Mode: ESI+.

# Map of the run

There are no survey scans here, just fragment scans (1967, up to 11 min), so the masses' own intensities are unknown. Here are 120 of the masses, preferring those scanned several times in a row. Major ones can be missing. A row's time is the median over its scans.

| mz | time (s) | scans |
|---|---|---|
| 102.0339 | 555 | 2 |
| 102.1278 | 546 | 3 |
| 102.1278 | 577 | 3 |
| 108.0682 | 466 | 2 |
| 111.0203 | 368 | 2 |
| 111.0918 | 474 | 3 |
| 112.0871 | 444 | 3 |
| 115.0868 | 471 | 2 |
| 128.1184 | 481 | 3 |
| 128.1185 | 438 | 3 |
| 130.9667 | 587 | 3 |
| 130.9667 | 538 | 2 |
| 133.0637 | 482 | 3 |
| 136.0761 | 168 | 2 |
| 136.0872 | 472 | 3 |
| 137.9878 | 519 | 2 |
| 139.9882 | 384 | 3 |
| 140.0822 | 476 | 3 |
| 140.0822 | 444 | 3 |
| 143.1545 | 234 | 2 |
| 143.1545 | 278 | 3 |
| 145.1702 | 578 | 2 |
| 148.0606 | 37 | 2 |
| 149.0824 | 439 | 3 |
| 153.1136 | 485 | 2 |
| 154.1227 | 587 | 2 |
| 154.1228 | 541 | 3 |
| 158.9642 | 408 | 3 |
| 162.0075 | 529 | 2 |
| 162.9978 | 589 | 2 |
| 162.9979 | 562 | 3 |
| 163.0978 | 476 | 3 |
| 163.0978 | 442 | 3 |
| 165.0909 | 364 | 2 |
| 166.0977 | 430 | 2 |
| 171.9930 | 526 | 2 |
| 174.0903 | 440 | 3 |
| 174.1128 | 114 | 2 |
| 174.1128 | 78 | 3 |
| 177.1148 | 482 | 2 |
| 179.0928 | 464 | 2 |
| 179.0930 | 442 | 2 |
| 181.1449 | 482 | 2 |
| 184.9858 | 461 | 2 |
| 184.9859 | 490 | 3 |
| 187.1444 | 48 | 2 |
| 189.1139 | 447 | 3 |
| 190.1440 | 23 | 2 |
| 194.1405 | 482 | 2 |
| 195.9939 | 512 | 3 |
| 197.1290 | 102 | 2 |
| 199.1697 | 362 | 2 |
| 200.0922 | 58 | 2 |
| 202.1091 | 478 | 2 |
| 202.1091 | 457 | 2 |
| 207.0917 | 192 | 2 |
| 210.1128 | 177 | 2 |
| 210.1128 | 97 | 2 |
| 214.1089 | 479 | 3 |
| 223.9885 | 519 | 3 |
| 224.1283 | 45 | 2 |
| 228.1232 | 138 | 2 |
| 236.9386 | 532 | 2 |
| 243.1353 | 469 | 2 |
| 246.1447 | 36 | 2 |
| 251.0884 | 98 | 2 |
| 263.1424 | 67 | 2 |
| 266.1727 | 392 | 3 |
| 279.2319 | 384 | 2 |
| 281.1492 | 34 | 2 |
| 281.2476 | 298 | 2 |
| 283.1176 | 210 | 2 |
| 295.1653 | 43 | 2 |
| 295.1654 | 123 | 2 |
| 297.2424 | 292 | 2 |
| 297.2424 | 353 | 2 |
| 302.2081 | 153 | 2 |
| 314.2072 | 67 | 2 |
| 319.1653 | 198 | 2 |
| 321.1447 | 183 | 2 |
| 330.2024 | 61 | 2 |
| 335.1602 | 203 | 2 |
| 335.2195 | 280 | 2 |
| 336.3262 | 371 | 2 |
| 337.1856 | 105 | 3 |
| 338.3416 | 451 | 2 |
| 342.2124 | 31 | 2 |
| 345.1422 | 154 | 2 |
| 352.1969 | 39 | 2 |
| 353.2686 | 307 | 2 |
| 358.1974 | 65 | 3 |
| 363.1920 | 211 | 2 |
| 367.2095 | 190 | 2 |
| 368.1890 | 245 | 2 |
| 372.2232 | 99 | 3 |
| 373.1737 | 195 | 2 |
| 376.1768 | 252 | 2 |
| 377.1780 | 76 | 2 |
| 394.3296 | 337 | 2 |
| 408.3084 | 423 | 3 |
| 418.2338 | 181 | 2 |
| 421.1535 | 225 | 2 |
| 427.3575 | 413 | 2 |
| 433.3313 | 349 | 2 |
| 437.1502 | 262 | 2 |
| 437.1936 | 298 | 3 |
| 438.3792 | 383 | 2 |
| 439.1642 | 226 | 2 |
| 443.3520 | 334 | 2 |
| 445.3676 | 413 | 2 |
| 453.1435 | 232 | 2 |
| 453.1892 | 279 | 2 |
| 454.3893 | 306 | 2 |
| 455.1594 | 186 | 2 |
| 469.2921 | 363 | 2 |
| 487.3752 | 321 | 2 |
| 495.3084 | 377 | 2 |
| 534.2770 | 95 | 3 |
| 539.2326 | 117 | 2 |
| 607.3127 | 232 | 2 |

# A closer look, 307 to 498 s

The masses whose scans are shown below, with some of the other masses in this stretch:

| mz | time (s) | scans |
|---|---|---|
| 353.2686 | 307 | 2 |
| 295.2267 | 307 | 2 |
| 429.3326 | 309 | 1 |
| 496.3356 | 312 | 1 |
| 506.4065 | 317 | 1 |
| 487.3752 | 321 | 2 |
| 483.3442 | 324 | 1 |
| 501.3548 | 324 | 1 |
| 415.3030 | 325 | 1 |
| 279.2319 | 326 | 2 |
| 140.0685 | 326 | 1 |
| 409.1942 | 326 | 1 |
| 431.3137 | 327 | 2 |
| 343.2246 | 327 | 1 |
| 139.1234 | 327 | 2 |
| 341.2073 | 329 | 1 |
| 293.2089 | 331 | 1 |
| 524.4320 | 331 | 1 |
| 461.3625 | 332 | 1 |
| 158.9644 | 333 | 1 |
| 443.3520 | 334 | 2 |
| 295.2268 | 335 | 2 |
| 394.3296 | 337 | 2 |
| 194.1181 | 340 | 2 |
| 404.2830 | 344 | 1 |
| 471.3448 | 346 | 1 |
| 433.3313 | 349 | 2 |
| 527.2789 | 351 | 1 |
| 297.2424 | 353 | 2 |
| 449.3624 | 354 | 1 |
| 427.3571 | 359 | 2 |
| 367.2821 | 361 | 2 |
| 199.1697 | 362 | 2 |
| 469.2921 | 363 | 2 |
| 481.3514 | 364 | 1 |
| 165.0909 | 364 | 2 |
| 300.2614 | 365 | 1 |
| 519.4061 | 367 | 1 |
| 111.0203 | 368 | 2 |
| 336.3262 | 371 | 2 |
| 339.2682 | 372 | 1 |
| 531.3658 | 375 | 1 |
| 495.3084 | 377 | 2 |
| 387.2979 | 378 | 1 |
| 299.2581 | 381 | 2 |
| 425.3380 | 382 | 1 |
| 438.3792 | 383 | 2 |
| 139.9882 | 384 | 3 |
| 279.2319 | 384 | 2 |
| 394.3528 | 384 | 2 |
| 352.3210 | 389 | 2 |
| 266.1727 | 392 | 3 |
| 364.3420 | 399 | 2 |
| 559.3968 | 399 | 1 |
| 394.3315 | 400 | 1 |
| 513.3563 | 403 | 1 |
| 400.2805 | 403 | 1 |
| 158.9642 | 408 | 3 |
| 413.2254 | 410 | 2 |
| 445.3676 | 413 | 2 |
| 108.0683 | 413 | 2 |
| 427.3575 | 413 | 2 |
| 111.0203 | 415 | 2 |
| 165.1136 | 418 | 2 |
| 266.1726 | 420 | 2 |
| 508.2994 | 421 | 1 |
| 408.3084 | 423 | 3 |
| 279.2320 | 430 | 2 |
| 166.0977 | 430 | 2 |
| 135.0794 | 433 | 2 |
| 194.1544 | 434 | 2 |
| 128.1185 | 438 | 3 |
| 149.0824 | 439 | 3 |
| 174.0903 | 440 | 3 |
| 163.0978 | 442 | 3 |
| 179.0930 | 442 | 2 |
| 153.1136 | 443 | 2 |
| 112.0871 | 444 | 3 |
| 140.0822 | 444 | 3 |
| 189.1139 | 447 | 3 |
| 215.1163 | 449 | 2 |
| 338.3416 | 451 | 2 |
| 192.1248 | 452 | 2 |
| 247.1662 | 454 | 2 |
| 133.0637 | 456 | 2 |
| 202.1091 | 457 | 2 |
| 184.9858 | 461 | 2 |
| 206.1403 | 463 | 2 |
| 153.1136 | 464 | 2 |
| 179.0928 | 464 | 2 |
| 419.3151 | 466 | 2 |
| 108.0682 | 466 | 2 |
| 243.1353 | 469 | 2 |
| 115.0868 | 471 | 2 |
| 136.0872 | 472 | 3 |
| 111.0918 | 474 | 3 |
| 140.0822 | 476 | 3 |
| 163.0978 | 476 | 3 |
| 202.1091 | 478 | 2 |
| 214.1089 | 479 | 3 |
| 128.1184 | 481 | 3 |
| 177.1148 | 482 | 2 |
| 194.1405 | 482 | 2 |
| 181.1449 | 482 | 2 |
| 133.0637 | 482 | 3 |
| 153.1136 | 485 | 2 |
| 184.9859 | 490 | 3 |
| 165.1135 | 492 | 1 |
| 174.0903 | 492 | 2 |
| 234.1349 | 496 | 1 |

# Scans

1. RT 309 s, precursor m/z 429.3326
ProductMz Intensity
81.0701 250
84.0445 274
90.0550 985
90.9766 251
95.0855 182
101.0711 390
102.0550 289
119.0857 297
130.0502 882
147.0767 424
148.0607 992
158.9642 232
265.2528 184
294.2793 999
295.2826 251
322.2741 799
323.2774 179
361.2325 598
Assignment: Tentative composition C23H45N2O5+. Estimated probability 0.80.
Fragment ions:
m/z 81.0701 C6H9+
m/z 84.0445 C4H6NO+
m/z 90.0550 C3H8NO2+
m/z 95.0855 C7H11+
m/z 101.0711 C4H9N2O+
m/z 102.0550 C4H8NO2+
m/z 119.0857 C9H11+
m/z 130.0502 C5H8NO3+
m/z 147.0767 C5H11N2O3+
m/z 148.0607 C5H10NO4+
m/z 265.2528 C18H33O+
m/z 294.2793 C19H36NO+
m/z 322.2741 C20H36NO2+

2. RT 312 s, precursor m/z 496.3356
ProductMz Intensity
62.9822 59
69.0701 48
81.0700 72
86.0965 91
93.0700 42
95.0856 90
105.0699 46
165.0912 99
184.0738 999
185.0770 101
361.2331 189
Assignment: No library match. Formula: undetermined. By mass alone: 165.0912 C10H13O2+, 95.0856 C7H11+, 86.0965 C5H12N+, 81.0700 C6H9+.

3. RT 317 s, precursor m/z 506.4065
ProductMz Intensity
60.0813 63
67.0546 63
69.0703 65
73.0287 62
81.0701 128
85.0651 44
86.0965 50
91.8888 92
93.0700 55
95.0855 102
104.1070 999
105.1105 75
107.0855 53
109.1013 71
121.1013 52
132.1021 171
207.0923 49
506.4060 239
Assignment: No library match. Tentative formulas, best first: C28H60NO2S2+ 0.26; C27H56NO7+ 0.12. By mass alone: 132.1021 C6H14NO2+, 121.1013 C9H13+, 109.1013 C8H13+, 107.0855 C8H11+, 104.1070 C5H14NO+, 95.0855 C7H11+, 93.0700 C7H9+, 86.0965 C5H12N+, 81.0701 C6H9+, 73.0287 C3H5O2+, 69.0703 C5H9+, 67.0546 C5H7+, 60.0813 C3H10N+.

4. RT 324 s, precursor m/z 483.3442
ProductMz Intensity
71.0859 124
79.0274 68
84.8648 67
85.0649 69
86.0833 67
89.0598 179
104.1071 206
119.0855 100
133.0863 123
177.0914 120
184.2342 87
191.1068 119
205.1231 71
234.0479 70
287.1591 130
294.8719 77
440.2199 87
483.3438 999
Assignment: Composition C29H48NaO4+; not identified further. Another ion of the same compound would help confirm this.

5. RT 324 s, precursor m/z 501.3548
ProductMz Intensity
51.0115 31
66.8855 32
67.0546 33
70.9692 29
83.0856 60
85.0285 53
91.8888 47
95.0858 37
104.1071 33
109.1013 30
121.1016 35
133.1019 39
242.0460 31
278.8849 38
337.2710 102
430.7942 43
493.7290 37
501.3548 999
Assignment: [M+Na]+ of C29H50O5; a weak lead is Cc1c(C)c2c(c(C)c1O)CCC(C)(CCCC(C)CCCC(C)(O)CCC(O)C(C)(C)O)O2 or something close to it. Estimated probability 0.51. Class: Prenol lipids. Another ion of the same compound would help confirm this.
Fragment ions:
m/z 67.0546 C5H7+
m/z 83.0856 C6H11+
m/z 85.0285 C4H5O2+
m/z 95.0858 C7H11+
m/z 109.1013 C8H13+
m/z 121.1016 C9H13+
m/z 133.1019 C10H13+
m/z 337.2710 C19H38NaO3+
m/z 501.3548 precursor

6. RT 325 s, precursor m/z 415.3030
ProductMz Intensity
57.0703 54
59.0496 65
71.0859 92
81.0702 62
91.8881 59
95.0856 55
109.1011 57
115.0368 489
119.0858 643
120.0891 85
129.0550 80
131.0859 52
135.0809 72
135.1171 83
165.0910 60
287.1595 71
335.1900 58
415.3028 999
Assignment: C21H44NaO6+; most likely C21H44O6 as [M+Na]+. No structure assigned. Another ion of the same compound would help confirm this. Estimated probability 0.87.
Fragment ions:
m/z 57.0703 C4H9+
m/z 59.0496 C3H7O+
m/z 71.0859 C5H11+
m/z 81.0702 C6H9+
m/z 95.0856 C7H11+
m/z 109.1011 C8H13+
m/z 115.0368 C3H8NaO3+
m/z 119.0858 C9H11+
m/z 129.0550 C6H9O3+
m/z 131.0859 C10H11+
m/z 135.0809 C9H11O+
m/z 135.1171 C10H15+
m/z 165.0910 C10H13O2+
m/z 415.3028 precursor

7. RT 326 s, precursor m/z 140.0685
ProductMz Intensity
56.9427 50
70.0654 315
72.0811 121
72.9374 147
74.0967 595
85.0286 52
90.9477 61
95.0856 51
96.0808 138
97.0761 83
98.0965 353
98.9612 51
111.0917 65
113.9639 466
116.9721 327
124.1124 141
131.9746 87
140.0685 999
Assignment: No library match. Formula: undetermined. By mass alone: 72.0811 C4H10N+, 70.0654 C4H8N+.

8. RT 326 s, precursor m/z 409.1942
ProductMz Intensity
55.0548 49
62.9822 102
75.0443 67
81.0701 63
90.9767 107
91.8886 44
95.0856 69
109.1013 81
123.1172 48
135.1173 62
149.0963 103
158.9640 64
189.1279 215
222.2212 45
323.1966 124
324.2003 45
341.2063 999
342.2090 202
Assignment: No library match. Formula: undetermined. By mass alone: 149.0963 C10H13O+, 135.1173 C10H15+, 109.1013 C8H13+, 95.0856 C7H11+, 81.0701 C6H9+, 75.0443 C3H7O2+.

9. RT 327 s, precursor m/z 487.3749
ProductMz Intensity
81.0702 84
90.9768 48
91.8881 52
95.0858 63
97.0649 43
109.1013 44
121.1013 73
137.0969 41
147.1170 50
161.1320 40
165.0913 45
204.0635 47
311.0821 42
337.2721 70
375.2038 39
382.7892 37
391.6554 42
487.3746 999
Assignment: Tentative composition C26H51N2O6+. Another ion of the same compound would help confirm this.

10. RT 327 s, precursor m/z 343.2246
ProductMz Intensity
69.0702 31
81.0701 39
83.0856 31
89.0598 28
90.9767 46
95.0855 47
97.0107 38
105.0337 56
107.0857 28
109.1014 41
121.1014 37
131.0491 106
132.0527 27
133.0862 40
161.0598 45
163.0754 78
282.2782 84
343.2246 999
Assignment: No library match. Formula: undetermined. By mass alone: 133.0862 C6H13O3+, 121.1014 C9H13+, 109.1014 C8H13+, 107.0857 C8H11+, 95.0855 C7H11+, 89.0598 C4H9O2+, 83.0856 C6H11+, 81.0701 C6H9+, 69.0702 C5H9+.

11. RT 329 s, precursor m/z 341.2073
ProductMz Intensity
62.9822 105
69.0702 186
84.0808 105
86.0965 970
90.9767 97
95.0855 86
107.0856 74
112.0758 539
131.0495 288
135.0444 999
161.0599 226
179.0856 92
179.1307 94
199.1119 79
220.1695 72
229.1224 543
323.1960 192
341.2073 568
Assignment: Tentative composition C17H29N2O5+. The call may need more than this one scan. Estimated probability 0.65.
Fragment ions:
m/z 69.0702 C5H9+
m/z 84.0808 C5H10N+
m/z 86.0965 C5H12N+
m/z 95.0855 C7H11+
m/z 107.0856 C8H11+
m/z 112.0758 C6H10NO+
m/z 131.0495 C9H7O+
m/z 135.0444 C8H7O2+
m/z 161.0599 C10H9O2+
m/z 179.0856 C14H11+
m/z 199.1119 C14H15O+
m/z 220.1695 C14H22NO+
m/z 229.1224 C15H17O2+
m/z 323.1960 C17H27N2O4+ (H2O lost)
m/z 341.2073 precursor

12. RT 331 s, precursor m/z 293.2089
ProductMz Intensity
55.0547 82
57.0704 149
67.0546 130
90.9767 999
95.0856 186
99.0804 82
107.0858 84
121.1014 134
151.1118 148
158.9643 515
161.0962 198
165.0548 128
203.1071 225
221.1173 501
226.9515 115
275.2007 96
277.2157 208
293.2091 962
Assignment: Composition C16H30NaO3+; not identified further. Another ion of the same compound would help confirm this. Some main peaks are unassigned, so the spectrum may be mixed.

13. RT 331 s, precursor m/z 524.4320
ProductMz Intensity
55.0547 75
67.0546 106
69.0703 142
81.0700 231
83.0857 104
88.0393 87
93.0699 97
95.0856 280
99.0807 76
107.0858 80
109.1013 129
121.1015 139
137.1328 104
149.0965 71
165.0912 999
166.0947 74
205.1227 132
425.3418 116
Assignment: C31H58NO5+; most likely C31H54O5 as [M+NH4]+. No structure assigned. Estimated probability 0.76.
Fragment ions:
m/z 55.0547 C4H7+
m/z 67.0546 C5H7+
m/z 69.0703 C5H9+
m/z 81.0700 C6H9+
m/z 83.0857 C6H11+
m/z 93.0699 C7H9+
m/z 95.0856 C7H11+
m/z 99.0807 C6H11O+
m/z 107.0858 C8H11+
m/z 109.1013 C8H13+
m/z 121.1015 C9H13+
m/z 137.1328 C10H17+
m/z 149.0965 C10H13O+
m/z 165.0912 C10H13O2+
m/z 205.1227 C13H17O2+
m/z 425.3418 C29H45O2+

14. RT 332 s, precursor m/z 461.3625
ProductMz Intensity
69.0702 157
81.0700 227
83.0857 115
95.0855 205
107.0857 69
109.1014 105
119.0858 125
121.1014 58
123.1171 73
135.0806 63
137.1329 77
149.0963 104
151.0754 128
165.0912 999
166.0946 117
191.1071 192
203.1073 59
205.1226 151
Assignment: C29H49O4+; most likely C29H48O4 as [M+H]+. No structure assigned. Estimated probability 0.72. Class: Prenol lipids.
Fragment ions:
m/z 69.0702 C5H9+
m/z 81.0700 C6H9+
m/z 83.0857 C6H11+
m/z 95.0855 C7H11+
m/z 107.0857 C8H11+
m/z 109.1014 C8H13+
m/z 119.0858 C9H11+
m/z 121.1014 C9H13+
m/z 123.1171 C9H15+
m/z 135.0806 C9H11O+
m/z 137.1329 C10H17+
m/z 149.0963 C10H13O+
m/z 151.0754 C9H11O2+
m/z 165.0912 C10H13O2+
m/z 191.1071 C12H15O2+
m/z 203.1073 C13H15O2+
m/z 205.1226 C13H17O2+
Possible structures for C29H48O4 [M+H]+ (probability):
13'-carboxy-alpha-tocopherol, Cc1c(C)c2c(c(C)c1O)CCC(C)(CCCC(C)CCCC(C)CCCC(C)C(=O)O)O2 (0.29)
not listed (0.71)

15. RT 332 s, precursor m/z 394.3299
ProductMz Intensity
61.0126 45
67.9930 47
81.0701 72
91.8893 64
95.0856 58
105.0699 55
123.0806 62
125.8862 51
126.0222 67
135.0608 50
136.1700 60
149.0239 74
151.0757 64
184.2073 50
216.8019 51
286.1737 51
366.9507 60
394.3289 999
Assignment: Tentative composition C22H45NNaO3+. Another ion of the same compound would help confirm this.

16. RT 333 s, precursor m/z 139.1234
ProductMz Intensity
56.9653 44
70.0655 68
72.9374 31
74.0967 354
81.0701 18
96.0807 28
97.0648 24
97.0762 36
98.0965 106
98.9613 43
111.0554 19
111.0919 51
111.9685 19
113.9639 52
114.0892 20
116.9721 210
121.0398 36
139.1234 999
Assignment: Tentative composition C8H15N2+. The call may need more than this one scan. Estimated probability 0.78.
Fragment ions:
m/z 70.0655 C4H8N+ (C4H7N lost)
m/z 74.0967 C4H12N+ (C4H3N lost)
m/z 81.0701 C6H9+ (C2H6N2 lost)
m/z 96.0807 C6H10N+ (C2H5N lost)
m/z 97.0762 C5H9N2+ (C3H6 lost)
m/z 98.0965 C6H12N+ (C2H3N lost)
m/z 111.0919 C6H11N2+ (C2H4 lost)
m/z 139.1234 precursor

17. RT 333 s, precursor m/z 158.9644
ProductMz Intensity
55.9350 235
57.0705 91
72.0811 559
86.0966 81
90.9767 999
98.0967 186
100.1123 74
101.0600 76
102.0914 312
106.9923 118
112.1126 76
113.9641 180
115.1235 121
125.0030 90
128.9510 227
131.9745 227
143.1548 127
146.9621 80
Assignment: Reads as salt cluster ion. This scan alone may not settle the call. Estimated probability 0.78.

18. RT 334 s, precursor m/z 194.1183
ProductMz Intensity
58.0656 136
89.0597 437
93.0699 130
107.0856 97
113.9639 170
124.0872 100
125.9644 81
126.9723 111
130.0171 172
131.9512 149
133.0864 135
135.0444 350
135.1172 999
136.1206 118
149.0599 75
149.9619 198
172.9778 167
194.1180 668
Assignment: Tentative composition C11H16NO2+. This scan alone may not settle the call. Estimated probability 0.70.
Fragment ions:
m/z 58.0656 C3H8N+
m/z 93.0699 C7H9+
m/z 107.0856 C8H11+ (C3H5NO2 lost)
m/z 135.0444 C8H7O2+ (C3H9N lost)
m/z 135.1172 C10H15+ (CHNO2 lost)
m/z 149.0599 C9H9O2+ (C2H7N lost)
m/z 194.1180 precursor
Possible structures (probability):
(3-carboxyphenyl)methyl-trimethylazanium, C[N+](C)(C)Cc1cccc(C(=O)O)c1 as [M]+ (0.21)
(4-carboxyphenyl)methyl-trimethylazanium, C[N+](C)(C)Cc1ccc(C(=O)O)cc1 as [M]+ (0.11)
1,3-Benzodioxolylbutanamine, CCC(N)Cc1ccc2c(c1)OCO2 as [M+H]+ (0.05)
not listed (0.63)

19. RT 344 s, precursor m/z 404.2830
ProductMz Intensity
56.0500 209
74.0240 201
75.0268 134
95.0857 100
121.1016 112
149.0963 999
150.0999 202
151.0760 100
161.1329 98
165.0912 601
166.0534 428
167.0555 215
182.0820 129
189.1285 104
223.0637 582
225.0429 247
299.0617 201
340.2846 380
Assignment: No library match. Formula: undetermined. By mass alone: 165.0912 C10H13O2+, 161.1329 C12H17+, 151.0760 C9H11O2+, 149.0963 C10H13O+, 121.1016 C9H13+, 95.0857 C7H11+, 74.0240 C2H4NO2+, 56.0500 C3H6N+.

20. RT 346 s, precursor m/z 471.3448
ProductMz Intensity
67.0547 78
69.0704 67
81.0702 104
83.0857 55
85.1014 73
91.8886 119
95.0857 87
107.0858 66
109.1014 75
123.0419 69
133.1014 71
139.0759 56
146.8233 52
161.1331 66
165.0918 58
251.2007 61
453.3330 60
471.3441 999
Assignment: Tentative composition C28H48NaO4+. Another ion of the same compound would help confirm this. Estimated probability 0.62.
Fragment ions:
m/z 67.0547 C5H7+
m/z 69.0704 C5H9+
m/z 81.0702 C6H9+
m/z 83.0857 C6H11+
m/z 85.1014 C6H13+
m/z 95.0857 C7H11+
m/z 107.0858 C8H11+
m/z 109.1014 C8H13+
m/z 123.0419 C5H8NaO2+
m/z 133.1014 C10H13+
m/z 139.0759 C8H11O2+
m/z 161.1331 C12H17+
m/z 165.0918 C10H13O2+
m/z 251.2007 C16H27O2+
m/z 471.3441 precursor

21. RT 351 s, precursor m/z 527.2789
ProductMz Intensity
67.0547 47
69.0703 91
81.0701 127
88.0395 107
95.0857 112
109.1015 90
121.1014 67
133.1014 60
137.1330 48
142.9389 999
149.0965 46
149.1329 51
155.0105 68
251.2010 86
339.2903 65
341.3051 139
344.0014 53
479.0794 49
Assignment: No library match. Formula: undetermined. By mass alone: 149.1329 C11H17+, 133.1014 C10H13+, 121.1014 C9H13+, 109.1015 C8H13+, 95.0857 C7H11+, 88.0395 C3H6NO2+, 81.0701 C6H9+, 69.0703 C5H9+.

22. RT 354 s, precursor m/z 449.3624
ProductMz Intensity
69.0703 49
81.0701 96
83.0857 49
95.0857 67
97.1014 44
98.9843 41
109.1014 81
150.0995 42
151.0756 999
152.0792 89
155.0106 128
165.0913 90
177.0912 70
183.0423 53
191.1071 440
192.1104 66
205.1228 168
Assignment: Tentative composition C28H49O4+. Estimated probability 0.69.
Fragment ions:
m/z 69.0703 C5H9+
m/z 81.0701 C6H9+
m/z 83.0857 C6H11+
m/z 95.0857 C7H11+
m/z 97.1014 C7H13+
m/z 109.1014 C8H13+
m/z 151.0756 C9H11O2+
m/z 165.0913 C10H13O2+
m/z 177.0912 C11H13O2+
m/z 191.1071 C12H15O2+
m/z 205.1228 C13H17O2+

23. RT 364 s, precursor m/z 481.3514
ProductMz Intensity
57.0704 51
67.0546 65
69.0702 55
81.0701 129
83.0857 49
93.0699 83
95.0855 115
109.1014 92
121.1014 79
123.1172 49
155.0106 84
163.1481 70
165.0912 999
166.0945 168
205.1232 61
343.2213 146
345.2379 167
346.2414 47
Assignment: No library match. Tentative formulas, best first: C28H49O6+ 0.10. By mass alone: 165.0912 C10H13O2+, 163.1481 C12H19+, 121.1014 C9H13+, 109.1014 C8H13+, 95.0855 C7H11+, 93.0699 C7H9+, 81.0701 C6H9+, 69.0702 C5H9+, 67.0546 C5H7+, 57.0704 C4H9+.

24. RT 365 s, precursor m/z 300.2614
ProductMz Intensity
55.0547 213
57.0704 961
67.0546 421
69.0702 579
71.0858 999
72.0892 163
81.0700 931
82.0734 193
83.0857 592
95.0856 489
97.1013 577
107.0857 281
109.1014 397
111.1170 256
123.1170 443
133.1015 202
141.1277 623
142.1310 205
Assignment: C18H35O3+; most likely C18H34O3 as [M+H]+. No structure assigned. Estimated probability 0.78. Class: Fatty Acyls. The selected precursor is its M+1 isotope peak.

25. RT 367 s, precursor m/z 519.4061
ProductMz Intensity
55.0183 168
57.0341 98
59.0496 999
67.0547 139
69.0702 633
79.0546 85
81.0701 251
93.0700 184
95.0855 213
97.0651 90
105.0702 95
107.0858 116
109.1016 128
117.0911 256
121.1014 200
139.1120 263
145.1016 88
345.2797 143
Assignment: Tentative composition C32H55O5+. Estimated probability 0.74.
Fragment ions:
m/z 55.0183 C3H3O+
m/z 57.0341 C3H5O+
m/z 59.0496 C3H7O+
m/z 67.0547 C5H7+
m/z 69.0702 C5H9+
m/z 79.0546 C6H7+
m/z 81.0701 C6H9+
m/z 93.0700 C7H9+
m/z 95.0855 C7H11+
m/z 97.0651 C6H9O+
m/z 105.0702 C8H9+
m/z 107.0858 C8H11+
m/z 109.1016 C8H13+
m/z 117.0911 C6H13O2+
m/z 121.1014 C9H13+
m/z 139.1120 C9H15O+
m/z 145.1016 C11H13+
m/z 345.2797 C23H37O2+

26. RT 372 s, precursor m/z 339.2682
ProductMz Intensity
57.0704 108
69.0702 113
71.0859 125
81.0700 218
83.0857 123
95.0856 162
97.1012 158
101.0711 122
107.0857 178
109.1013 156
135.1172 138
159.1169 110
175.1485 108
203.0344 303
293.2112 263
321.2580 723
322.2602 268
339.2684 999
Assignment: Tentative composition C24H35O+. The call may need more than this one scan. Estimated probability 0.62.
Fragment ions:
m/z 57.0704 C4H9+
m/z 69.0702 C5H9+
m/z 71.0859 C5H11+
m/z 81.0700 C6H9+
m/z 83.0857 C6H11+
m/z 95.0856 C7H11+
m/z 97.1012 C7H13+
m/z 107.0857 C8H11+
m/z 109.1013 C8H13+
m/z 135.1172 C10H15+
m/z 159.1169 C12H15+
m/z 175.1485 C13H19+
m/z 321.2580 C24H33+ (H2O lost)
m/z 339.2684 precursor

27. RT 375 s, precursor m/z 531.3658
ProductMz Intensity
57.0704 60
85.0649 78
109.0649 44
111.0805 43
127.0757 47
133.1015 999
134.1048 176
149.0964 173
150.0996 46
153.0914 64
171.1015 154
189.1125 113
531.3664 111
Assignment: Tentative composition C30H52NaO6+. Another ion of the same compound would help confirm this. Estimated probability 0.66.
Fragment ions:
m/z 57.0704 C4H9+
m/z 85.0649 C5H9O+
m/z 109.0649 C7H9O+
m/z 111.0805 C7H11O+
m/z 127.0757 C7H11O2+
m/z 133.1015 C10H13+
m/z 149.0964 C10H13O+
m/z 153.0914 C9H13O2+
m/z 171.1015 C9H15O3+
m/z 189.1125 C9H17O4+
m/z 531.3664 precursor

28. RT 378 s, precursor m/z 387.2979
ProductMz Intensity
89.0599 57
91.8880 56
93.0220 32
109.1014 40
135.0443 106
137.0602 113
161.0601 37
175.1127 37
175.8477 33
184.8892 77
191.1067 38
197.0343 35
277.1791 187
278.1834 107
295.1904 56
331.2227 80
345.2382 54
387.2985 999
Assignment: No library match. Formula: undetermined. By mass alone: 137.0602 C8H9O2+, 109.1014 C8H13+, 89.0599 C4H9O2+.

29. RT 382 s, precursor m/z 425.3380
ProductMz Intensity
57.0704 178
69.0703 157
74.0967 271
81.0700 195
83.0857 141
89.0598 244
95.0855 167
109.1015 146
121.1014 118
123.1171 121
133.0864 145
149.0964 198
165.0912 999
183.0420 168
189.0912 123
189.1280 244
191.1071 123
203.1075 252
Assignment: Tentative composition C24H45N2O4+. Another ion of the same compound would help confirm this. Estimated probability 0.88.
Fragment ions:
m/z 57.0704 C4H9+
m/z 69.0703 C5H9+
m/z 74.0967 C4H12N+
m/z 81.0700 C6H9+
m/z 83.0857 C6H11+
m/z 95.0855 C7H11+
m/z 109.1015 C8H13+
m/z 121.1014 C9H13+
m/z 123.1171 C9H15+
m/z 149.0964 C10H13O+
m/z 165.0912 C10H13O2+
m/z 189.0912 C12H13O2+
m/z 189.1280 C13H17O+
m/z 191.1071 C12H15O2+
m/z 203.1075 C13H15O2+

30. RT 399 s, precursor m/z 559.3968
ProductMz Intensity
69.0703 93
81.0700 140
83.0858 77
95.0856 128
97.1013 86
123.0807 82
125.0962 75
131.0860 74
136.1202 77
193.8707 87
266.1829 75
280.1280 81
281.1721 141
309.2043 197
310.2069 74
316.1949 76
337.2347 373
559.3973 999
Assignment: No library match. Formula: undetermined. By mass alone: 131.0860 C10H11+, 125.0962 C8H13O+, 123.0807 C8H11O+, 97.1013 C7H13+, 95.0856 C7H11+, 83.0858 C6H11+, 81.0700 C6H9+, 69.0703 C5H9+.

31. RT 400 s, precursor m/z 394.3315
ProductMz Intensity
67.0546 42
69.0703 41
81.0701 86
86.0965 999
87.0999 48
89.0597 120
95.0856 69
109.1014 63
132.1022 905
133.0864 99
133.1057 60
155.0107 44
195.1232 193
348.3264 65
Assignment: FA 18:2 amide of leucine, C24H43NO3, [M+H]+ (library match). Double-bond position and branching are not determined.
Fragment ions:
m/z 67.0546 C5H7+
m/z 69.0703 C5H9+
m/z 81.0701 C6H9+
m/z 86.0965 C5H12N+
m/z 95.0856 C7H11+
m/z 109.1014 C8H13+
m/z 132.1022 C6H14NO2+
m/z 348.3264 C23H42NO+ (CH2O2 lost)

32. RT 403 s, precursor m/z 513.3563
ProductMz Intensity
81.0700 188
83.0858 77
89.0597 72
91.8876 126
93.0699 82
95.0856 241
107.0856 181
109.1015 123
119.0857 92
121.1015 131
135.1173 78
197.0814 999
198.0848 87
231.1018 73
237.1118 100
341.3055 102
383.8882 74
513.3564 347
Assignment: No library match. Tentative formulas, best first: C32H49O5+ 0.14. By mass alone: 135.1173 C10H15+, 121.1015 C9H13+, 119.0857 C9H11+, 109.1015 C8H13+, 107.0856 C8H11+, 95.0856 C7H11+, 93.0699 C7H9+, 89.0597 C4H9O2+, 83.0858 C6H11+, 81.0700 C6H9+.

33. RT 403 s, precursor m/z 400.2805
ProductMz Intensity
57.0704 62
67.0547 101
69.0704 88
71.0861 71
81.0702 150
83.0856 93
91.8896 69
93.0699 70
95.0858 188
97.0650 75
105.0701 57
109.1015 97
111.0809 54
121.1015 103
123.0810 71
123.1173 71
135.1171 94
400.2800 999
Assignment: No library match. Tentative formulas, best first: C20H38N3O5+ 0.58. The first would be C20H37N3O5 as [M+H]+. If C20H38N3O5+: fragment formulas: 135.1171 C10H15+, 123.1173 C9H15+, 123.0810 C8H11O+, 121.1015 C9H13+, 111.0809 C7H11O+, 109.1015 C8H13+, 105.0701 C8H9+, 97.0650 C6H9O+, 95.0858 C7H11+, 93.0699 C7H9+, 83.0856 C6H11+, 81.0702 C6H9+, 71.0861 C5H11+, 69.0704 C5H9+, 67.0547 C5H7+, 57.0704 C4H9+.

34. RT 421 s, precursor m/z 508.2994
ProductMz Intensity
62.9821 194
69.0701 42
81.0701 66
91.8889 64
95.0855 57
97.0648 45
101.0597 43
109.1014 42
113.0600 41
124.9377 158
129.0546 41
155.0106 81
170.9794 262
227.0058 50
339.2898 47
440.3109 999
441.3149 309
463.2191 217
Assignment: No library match. Formula: undetermined. By mass alone: 95.0855 C7H11+, 81.0701 C6H9+.

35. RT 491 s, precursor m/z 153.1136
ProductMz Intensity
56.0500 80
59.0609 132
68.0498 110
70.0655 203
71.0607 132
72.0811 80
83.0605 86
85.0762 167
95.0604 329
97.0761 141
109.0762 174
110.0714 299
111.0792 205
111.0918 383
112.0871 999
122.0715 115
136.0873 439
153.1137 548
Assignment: Composition C7H13N4+; not identified further. Estimated probability 0.98.
Fragment ions:
m/z 56.0500 C3H6N+ (C4H7N3 lost)
m/z 59.0609 C2H7N2+ (C5H6N2 lost)
m/z 68.0498 C4H6N+ (C3H7N3 lost)
m/z 70.0655 C4H8N+ (C3H5N3 lost)
m/z 71.0607 C3H7N2+ (C4H6N2 lost)
m/z 72.0811 C4H10N+ (C3H3N3 lost)
m/z 83.0605 C4H7N2+ (C3H6N2 lost)
m/z 85.0762 C4H9N2+ (C3H4N2 lost)
m/z 95.0604 C5H7N2+ (C2H6N2 lost)
m/z 97.0761 C5H9N2+ (C2H4N2 lost)
m/z 109.0762 C6H9N2+ (CH4N2 lost)
m/z 110.0714 C5H8N3+ (C2H5N lost)
m/z 111.0918 C6H11N2+ (CH2N2 lost)
m/z 112.0871 C5H10N3+ (C2H3N lost)
m/z 122.0715 C6H8N3+ (CH5N lost)
m/z 136.0873 C7H10N3+ (NH3 lost)
m/z 153.1137 precursor

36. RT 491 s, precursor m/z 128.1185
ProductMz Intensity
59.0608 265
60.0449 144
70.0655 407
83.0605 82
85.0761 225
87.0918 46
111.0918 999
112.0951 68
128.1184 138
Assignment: Composition C6H14N3+; not identified further. Estimated probability 1.00.
Fragment ions:
m/z 59.0608 C2H7N2+ (C4H7N lost)
m/z 70.0655 C4H8N+ (C2H6N2 lost)
m/z 83.0605 C4H7N2+ (C2H7N lost)
m/z 85.0761 C4H9N2+ (C2H5N lost)
m/z 87.0918 C4H11N2+ (C2H3N lost)
m/z 111.0918 C6H11N2+ (NH3 lost)
m/z 128.1184 precursor
Possible structures for C6H13N3 [M+H]+ (probability):
2-(2-methyl-4,5-dihydroimidazol-1-yl)ethanamine, CC1=NCCN1CCN (0.10)
not listed (0.90)

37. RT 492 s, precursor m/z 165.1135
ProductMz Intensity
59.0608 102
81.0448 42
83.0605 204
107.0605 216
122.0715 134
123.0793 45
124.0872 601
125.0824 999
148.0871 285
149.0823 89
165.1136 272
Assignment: Composition C8H13N4+; not identified further. Estimated probability 1.00.
Fragment ions:
m/z 59.0608 C2H7N2+
m/z 81.0448 C4H5N2+ (C4H8N2 lost)
m/z 83.0605 C4H7N2+ (C4H6N2 lost)
m/z 107.0605 C6H7N2+ (C2H6N2 lost)
m/z 122.0715 C6H8N3+ (C2H5N lost)
m/z 124.0872 C6H10N3+ (C2H3N lost)
m/z 125.0824 C5H9N4+ (C3H4 lost)
m/z 148.0871 C8H10N3+ (NH3 lost)
m/z 149.0823 C7H9N4+ (CH4 lost)
m/z 165.1136 precursor

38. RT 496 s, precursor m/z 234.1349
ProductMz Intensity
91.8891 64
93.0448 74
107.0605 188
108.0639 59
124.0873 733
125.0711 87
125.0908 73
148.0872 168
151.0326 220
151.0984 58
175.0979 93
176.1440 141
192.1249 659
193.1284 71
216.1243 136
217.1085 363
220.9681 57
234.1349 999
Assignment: Tentative composition C11H16N5O+. Estimated probability 0.76.
Fragment ions:
m/z 93.0448 C5H5N2+
m/z 107.0605 C6H7N2+
m/z 124.0873 C6H10N3+
m/z 125.0711 C6H9N2O+
m/z 148.0872 C8H10N3+ (C3H6N2O lost)
m/z 151.0984 C7H11N4+ (C4H5NO lost)
m/z 175.0979 C9H11N4+ (C2H5NO lost)
m/z 192.1249 C9H14N5+ (C2H2O lost)
m/z 216.1243 C11H14N5+ (H2O lost)
m/z 217.1085 C11H13N4O+ (NH3 lost)
m/z 234.1349 precursor

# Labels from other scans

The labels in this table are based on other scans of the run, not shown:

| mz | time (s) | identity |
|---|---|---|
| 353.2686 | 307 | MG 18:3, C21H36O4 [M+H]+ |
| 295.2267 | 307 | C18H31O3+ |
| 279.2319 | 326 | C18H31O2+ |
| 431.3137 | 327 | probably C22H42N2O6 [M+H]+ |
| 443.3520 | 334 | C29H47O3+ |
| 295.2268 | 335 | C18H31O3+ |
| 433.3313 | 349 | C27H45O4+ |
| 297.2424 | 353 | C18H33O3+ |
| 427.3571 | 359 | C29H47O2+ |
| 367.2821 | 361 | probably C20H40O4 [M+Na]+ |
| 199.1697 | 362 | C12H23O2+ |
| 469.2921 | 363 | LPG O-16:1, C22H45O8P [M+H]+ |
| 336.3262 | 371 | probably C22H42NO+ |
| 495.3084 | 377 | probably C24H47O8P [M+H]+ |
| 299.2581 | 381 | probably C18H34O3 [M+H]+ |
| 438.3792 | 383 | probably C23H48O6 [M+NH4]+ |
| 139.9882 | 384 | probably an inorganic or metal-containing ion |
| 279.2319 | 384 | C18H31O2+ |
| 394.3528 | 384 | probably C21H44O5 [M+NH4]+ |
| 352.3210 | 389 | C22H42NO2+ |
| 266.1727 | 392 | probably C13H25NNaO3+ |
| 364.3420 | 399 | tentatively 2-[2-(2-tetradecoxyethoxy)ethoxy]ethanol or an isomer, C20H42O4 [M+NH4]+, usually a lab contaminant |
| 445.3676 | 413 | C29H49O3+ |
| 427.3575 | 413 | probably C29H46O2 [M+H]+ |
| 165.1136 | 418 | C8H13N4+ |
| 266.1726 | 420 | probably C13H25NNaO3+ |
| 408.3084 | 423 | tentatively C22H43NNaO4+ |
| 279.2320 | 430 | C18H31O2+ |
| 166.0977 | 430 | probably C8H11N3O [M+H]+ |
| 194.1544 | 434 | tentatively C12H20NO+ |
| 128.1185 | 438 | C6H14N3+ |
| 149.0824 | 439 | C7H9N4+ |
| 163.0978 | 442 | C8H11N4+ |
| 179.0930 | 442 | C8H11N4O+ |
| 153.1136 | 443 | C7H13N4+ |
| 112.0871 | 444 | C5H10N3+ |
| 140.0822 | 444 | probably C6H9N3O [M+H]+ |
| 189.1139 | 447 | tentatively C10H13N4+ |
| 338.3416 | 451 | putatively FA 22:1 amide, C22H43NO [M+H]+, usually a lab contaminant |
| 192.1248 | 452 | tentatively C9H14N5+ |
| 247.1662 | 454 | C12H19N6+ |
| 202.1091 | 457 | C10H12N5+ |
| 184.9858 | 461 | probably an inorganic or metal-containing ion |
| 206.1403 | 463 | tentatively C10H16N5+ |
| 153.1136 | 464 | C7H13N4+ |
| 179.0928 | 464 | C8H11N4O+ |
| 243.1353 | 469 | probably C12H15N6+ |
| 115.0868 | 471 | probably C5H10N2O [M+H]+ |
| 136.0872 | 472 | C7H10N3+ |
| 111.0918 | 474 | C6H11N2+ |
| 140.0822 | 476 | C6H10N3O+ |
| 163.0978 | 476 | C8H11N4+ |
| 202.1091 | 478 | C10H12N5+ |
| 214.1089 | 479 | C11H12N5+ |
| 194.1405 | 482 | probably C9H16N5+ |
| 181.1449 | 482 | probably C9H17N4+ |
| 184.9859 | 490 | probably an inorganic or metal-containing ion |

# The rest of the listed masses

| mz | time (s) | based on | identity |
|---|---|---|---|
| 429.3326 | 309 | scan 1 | tentatively C23H45N2O5+ |
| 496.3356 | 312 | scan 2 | no label |
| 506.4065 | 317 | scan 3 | no label |
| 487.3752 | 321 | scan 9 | tentatively C26H51N2O6+ |
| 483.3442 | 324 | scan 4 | probably C29H48NaO4+ |
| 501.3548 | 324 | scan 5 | tentatively Cc1c(C)c2c(c(C)c1O)CCC(C)(CCCC(C)CCCC(C)(O)CCC(O)C(C)(C)O)O2 or an isomer, C29H50O5 [M+Na]+ |
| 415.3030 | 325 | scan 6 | probably C21H44O6 [M+Na]+ |
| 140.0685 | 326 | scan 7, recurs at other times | no label (perhaps background, or a peak's tail) |
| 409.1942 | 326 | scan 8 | no label |
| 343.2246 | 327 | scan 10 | no label |
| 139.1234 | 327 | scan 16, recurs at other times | tentatively C8H15N2+ (perhaps background, or a peak's tail) |
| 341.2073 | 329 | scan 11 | tentatively C17H29N2O5+ |
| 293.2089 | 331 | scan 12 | probably C16H30NaO3+ (the spectrum may be mixed) |
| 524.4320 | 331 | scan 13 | probably C31H54O5 [M+NH4]+ |
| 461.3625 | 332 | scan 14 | probably C29H48O4 [M+H]+ |
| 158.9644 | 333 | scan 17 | probably a salt cluster ion |
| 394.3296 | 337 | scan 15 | tentatively C22H45NNaO3+ |
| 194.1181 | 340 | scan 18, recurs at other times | tentatively C11H16NO2+ (perhaps background, or a peak's tail) |
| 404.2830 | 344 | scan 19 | no label |
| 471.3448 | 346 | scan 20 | tentatively C28H48NaO4+ |
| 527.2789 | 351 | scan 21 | no label |
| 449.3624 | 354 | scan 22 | tentatively C28H49O4+ |
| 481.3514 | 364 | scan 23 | no label |
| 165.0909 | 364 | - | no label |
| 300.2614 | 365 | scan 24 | perhaps an isotope peak of C18H35O3+ |
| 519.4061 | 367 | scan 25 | tentatively C32H55O5+ |
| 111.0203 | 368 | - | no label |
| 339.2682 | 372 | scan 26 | tentatively C24H35O+ |
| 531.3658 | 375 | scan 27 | tentatively C30H52NaO6+ |
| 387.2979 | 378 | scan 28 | no label |
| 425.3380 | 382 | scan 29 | tentatively C24H45N2O4+ |
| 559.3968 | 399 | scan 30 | no label |
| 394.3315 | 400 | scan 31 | putatively FA 18:2 amide of leucine, C24H43NO3 [M+H]+ |
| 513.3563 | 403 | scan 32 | no label |
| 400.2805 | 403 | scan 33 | no label |
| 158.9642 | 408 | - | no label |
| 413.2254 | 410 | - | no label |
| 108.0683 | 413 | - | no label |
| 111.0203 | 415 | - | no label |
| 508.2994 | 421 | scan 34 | no label |
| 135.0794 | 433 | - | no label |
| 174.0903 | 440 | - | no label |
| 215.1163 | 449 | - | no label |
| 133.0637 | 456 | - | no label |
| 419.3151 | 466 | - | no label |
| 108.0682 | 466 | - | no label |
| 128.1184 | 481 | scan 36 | C6H14N3+ |
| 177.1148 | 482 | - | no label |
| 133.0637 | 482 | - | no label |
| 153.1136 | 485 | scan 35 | C7H13N4+ |
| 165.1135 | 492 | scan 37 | C8H13N4+ |
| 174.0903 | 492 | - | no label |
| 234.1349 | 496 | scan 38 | tentatively C11H16N5O+ |